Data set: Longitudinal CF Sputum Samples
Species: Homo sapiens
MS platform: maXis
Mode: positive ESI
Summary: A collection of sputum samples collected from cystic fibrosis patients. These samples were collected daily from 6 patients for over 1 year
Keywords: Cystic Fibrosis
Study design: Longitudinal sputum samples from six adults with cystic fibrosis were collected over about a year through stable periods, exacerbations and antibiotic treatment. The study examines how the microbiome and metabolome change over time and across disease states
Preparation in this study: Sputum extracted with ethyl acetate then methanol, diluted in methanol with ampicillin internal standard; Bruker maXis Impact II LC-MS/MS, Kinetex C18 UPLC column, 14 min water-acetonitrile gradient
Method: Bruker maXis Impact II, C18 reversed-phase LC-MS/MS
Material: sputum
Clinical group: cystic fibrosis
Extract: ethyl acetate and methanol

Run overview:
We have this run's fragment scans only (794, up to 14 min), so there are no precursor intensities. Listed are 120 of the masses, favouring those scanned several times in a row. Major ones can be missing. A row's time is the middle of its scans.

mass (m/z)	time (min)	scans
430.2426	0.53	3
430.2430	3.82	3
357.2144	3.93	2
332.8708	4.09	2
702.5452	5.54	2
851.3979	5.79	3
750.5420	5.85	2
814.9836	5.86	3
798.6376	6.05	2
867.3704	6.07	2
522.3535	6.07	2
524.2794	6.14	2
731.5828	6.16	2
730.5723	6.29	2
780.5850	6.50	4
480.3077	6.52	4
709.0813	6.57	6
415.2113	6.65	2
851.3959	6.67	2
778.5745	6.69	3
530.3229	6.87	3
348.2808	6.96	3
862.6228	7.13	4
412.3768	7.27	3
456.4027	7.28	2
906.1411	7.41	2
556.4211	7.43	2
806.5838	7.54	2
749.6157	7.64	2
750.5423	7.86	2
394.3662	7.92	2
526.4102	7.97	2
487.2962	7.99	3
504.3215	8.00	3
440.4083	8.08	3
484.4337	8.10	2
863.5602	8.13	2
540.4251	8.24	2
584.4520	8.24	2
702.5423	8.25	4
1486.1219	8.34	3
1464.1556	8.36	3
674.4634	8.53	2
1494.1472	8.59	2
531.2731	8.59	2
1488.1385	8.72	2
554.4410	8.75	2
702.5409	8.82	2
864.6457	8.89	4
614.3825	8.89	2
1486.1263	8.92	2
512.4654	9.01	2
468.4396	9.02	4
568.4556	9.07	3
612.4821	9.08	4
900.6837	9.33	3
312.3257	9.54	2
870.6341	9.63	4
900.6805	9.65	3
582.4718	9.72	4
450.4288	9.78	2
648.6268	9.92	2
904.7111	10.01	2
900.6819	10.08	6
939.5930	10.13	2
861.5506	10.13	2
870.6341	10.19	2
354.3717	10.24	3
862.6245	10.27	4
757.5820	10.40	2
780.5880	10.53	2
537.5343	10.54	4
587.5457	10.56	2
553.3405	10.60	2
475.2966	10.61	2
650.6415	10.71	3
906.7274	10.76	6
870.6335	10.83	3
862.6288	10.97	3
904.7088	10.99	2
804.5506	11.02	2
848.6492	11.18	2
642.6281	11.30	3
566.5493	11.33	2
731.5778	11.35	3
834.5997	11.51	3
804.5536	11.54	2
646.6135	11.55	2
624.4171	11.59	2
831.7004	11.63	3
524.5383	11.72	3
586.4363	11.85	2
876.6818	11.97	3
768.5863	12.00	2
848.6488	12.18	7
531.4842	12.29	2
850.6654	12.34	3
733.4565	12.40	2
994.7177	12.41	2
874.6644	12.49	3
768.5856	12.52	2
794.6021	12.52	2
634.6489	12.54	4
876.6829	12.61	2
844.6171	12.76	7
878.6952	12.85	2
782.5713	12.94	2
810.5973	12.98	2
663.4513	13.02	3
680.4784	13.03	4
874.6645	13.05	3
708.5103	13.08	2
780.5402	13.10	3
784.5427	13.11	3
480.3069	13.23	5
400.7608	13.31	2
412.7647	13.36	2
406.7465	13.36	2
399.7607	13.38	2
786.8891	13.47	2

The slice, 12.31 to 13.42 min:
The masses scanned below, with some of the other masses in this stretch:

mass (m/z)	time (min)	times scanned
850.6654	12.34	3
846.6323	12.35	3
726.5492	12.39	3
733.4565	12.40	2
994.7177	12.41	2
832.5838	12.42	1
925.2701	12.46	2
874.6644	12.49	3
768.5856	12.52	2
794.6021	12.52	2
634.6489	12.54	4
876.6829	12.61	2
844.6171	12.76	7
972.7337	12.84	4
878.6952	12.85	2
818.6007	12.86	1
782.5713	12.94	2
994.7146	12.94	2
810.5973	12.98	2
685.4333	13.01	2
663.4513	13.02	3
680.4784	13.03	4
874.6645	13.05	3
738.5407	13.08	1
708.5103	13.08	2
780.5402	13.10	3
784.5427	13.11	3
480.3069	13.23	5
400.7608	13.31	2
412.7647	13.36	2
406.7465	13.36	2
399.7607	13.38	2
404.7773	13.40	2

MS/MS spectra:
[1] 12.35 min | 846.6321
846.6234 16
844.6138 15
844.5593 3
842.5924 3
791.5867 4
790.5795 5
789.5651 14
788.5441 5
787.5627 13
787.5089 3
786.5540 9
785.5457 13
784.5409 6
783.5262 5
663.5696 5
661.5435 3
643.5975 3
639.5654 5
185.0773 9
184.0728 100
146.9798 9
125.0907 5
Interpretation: Best ion formula, uncertain: C48H90NNaO7P+. This scan alone may not settle the call. Estimated probability 0.73.
Peaks:
  m/z 787.5627 C45H81NaO7P+
  m/z 846.6234 C48H90NNaO7P+ (precursor)

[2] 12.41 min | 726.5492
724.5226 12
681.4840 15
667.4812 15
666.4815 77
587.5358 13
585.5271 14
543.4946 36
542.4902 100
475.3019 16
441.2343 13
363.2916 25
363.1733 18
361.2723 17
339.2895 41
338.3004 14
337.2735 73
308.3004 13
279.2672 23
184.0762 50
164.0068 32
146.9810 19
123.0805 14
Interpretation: Best ion formula, uncertain: C41H77NO7P+. Estimated probability 0.85. Likely class: Glycerophospholipids. This scan alone may not settle the call.
Peaks:
  m/z 123.0805 C8H11O+
  m/z 279.2672 C19H35O+
  m/z 337.2735 C21H37O3+
  m/z 339.2895 C21H39O3+
  m/z 361.2723 C23H37O3+
  m/z 542.4902 C36H64NO2+
  m/z 585.5271 C39H69O3+
  m/z 587.5358 C39H71O3+
  m/z 666.4815 C38H69NO6P+
  m/z 681.4840 C39H70O7P+

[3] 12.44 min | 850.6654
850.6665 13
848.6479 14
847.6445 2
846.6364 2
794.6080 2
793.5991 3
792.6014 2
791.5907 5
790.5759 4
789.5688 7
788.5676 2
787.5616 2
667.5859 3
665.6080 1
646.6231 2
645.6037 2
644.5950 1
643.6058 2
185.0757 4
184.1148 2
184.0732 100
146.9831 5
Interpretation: C50H93NO7P+; most likely C50H92NO7P as [M+H]+. No structure assigned. Estimated probability 0.75.
Peaks:
  m/z 146.9831 C4H4O4P+
  m/z 791.5907 C47H84O7P+
  m/z 850.6665 C50H93NO7P+ (precursor)

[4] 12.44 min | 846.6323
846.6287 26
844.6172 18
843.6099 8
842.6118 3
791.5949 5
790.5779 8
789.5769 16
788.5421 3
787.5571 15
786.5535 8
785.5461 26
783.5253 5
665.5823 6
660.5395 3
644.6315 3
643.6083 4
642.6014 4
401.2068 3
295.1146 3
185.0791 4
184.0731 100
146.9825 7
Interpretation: Best ion formula, uncertain: C50H89NO7P+. This scan alone may not settle the call. Estimated probability 0.71.
Peaks:
  m/z 146.9825 C4H4O4P+
  m/z 787.5571 C47H80O7P+
  m/z 789.5769 C47H82O7P+
  m/z 790.5779 C46H81NO7P+
  m/z 791.5949 C47H84O7P+
  m/z 846.6287 C50H89NO7P+ (precursor)

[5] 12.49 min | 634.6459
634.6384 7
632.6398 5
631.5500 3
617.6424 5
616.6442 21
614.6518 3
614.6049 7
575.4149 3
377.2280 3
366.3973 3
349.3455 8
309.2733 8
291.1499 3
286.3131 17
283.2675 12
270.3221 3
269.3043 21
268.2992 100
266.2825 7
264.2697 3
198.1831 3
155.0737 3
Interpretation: Best ion formula, uncertain: C42H84NO2+. Estimated probability 0.86.
Peaks:
  m/z 266.2825 C18H36N+
  m/z 268.2992 C18H38N+
  m/z 349.3455 C24H45O+

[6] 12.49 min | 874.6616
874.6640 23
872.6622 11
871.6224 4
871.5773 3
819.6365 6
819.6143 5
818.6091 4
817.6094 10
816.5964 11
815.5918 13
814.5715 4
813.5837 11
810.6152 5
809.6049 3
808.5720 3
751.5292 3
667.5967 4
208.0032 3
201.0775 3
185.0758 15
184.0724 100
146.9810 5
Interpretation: A weak lead: PC O-44:7, C52H92NO7P, [M+H]+. This scan alone may not settle the call. Estimated probability 0.69.
Peaks:
  m/z 815.5918 C49H84O7P+
  m/z 817.6094 C49H86O7P+
  m/z 818.6091 C48H85NO7P+

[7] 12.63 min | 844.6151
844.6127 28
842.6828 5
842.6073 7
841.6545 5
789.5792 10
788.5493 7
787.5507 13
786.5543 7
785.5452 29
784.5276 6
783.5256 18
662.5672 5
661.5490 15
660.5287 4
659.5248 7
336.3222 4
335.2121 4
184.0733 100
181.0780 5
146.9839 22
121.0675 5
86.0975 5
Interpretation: Best ion formula, uncertain: C48H88NNaO7P+. Estimated probability 0.52.
Peaks:
  m/z 86.0975 C5H12N+
  m/z 146.9839 C4H4O4P+
  m/z 785.5452 C45H79NaO7P+
  m/z 788.5493 C44H80NNaO7P+
  m/z 844.6127 C48H88NNaO7P+ (precursor)

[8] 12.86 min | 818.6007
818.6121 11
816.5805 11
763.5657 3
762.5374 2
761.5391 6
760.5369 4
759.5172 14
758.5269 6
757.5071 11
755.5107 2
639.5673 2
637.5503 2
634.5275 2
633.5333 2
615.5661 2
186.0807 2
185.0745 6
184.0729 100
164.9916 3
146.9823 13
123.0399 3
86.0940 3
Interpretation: C48H85NO7P+; most likely C48H84NO7P as [M+H]+. No structure assigned. Estimated probability 0.79. Likely class: Glycerophospholipids.
Peaks:
  m/z 146.9823 C4H4O4P+
  m/z 761.5391 C45H78O7P+
  m/z 818.6121 C48H85NO7P+ (precursor)

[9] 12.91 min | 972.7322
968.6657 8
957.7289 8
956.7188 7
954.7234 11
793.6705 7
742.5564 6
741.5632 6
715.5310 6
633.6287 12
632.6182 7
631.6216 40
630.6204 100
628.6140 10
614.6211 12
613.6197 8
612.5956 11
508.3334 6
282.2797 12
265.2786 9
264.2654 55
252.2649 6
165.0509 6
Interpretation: C54H102NO13+; most likely C54H101NO13 as [M+H]+. No structure assigned. Estimated probability 0.98. Likely class: Sphingolipids.
Peaks:
  m/z 264.2654 C18H34N+
  m/z 282.2797 C18H36NO+
  m/z 612.5956 C38H78NO4+
  m/z 614.6211 C42H80NO+
  m/z 630.6204 C42H80NO2+
  m/z 715.5310 C40H75O10+
  m/z 954.7234 C54H100NO12+

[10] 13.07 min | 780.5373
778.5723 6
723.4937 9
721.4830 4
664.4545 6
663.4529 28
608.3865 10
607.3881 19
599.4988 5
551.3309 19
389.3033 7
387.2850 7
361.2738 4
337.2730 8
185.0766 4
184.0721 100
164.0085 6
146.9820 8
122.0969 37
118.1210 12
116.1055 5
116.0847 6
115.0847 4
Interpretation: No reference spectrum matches. No confident formula. Fragments with one fitting formula: 122.0969 C8H12N+, 118.1210 C6H16NO+.

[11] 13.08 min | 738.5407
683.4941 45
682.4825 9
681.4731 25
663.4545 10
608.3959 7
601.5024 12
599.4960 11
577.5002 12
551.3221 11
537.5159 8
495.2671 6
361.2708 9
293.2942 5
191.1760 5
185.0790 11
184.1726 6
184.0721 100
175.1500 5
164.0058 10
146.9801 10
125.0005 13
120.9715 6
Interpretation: Probably PC O-34:5, C42H76NO7P, as [M+H]+. Estimated probability 0.75.
Peaks:
  m/z 125.0005 C2H6O4P+
  m/z 185.0790 C9H13O4+
  m/z 361.2708 C23H37O3+
  m/z 682.4825 C38H69NO7P+
  m/z 683.4941 C39H72O7P+

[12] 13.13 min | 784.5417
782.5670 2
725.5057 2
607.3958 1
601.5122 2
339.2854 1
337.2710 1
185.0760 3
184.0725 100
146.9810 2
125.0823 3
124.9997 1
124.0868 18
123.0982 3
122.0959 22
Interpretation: A weak lead: PS O-37:4, C43H78NO9P, [M+H]+. Estimated probability 0.65.
Peaks:
  m/z 122.0959 C8H12N+

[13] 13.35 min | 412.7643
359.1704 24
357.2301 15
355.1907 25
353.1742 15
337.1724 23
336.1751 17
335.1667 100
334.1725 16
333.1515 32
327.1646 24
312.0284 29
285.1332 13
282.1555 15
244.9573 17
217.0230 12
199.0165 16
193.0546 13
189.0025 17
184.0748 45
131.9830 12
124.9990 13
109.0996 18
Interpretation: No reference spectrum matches. No confident formula.

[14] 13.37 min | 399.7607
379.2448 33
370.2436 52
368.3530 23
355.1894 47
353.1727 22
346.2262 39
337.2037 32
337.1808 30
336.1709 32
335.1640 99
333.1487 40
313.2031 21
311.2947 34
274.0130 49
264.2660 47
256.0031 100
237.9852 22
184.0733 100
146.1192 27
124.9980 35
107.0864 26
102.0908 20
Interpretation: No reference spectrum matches. No confident formula. Fragments with one fitting formula: 107.0864 C8H11+.

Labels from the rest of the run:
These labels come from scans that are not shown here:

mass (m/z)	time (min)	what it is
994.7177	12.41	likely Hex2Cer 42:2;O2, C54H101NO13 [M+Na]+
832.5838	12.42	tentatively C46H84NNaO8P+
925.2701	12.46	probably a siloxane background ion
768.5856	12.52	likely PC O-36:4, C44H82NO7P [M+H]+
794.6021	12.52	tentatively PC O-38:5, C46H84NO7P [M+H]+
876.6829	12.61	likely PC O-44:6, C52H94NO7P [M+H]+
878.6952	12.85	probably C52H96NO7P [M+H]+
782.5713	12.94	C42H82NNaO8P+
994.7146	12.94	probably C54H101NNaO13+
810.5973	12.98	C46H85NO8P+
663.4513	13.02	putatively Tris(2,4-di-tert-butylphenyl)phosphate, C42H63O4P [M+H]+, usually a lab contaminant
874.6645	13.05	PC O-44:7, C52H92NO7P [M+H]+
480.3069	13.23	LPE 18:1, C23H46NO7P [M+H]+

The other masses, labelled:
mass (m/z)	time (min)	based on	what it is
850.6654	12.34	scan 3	probably C50H92NO7P [M+H]+
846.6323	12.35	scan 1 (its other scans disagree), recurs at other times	tentatively C48H90NNaO7P+ (perhaps background, or a peak's tail)
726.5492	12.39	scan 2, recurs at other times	tentatively C41H77NO7P+ (perhaps background, or a peak's tail)
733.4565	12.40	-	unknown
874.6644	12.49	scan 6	tentatively PC O-44:7, C52H92NO7P [M+H]+
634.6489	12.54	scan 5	tentatively C42H84NO2+
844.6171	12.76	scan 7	tentatively C48H88NNaO7P+
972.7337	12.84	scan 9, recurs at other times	probably C54H101NO13 [M+H]+ (perhaps background, or a peak's tail)
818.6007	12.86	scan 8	probably C48H84NO7P [M+H]+
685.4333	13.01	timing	probably [M+Na]+ of the molecule that gives 663.4513 (putatively Tris(2,4-di-tert-butylphenyl)phosphate), usually a lab contaminant
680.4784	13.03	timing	probably [M+NH4]+ of the molecule that gives 663.4513 (putatively Tris(2,4-di-tert-butylphenyl)phosphate), usually a lab contaminant
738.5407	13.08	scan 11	likely PC O-34:5, C42H76NO7P [M+H]+
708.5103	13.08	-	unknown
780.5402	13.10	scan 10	unknown
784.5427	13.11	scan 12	tentatively PS O-37:4, C43H78NO9P [M+H]+
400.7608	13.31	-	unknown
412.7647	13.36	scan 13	unknown
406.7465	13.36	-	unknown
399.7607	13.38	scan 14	unknown
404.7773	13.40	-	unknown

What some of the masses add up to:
- At 13.02 min, 3 masses probably come from one molecule, putatively Tris(2,4-di-tert-butylphenyl)phosphate (C42H63O4P), usually a lab contaminant: 663.4513 [M+H]+, 685.4333 [M+Na]+ and 680.4784 [M+NH4]+.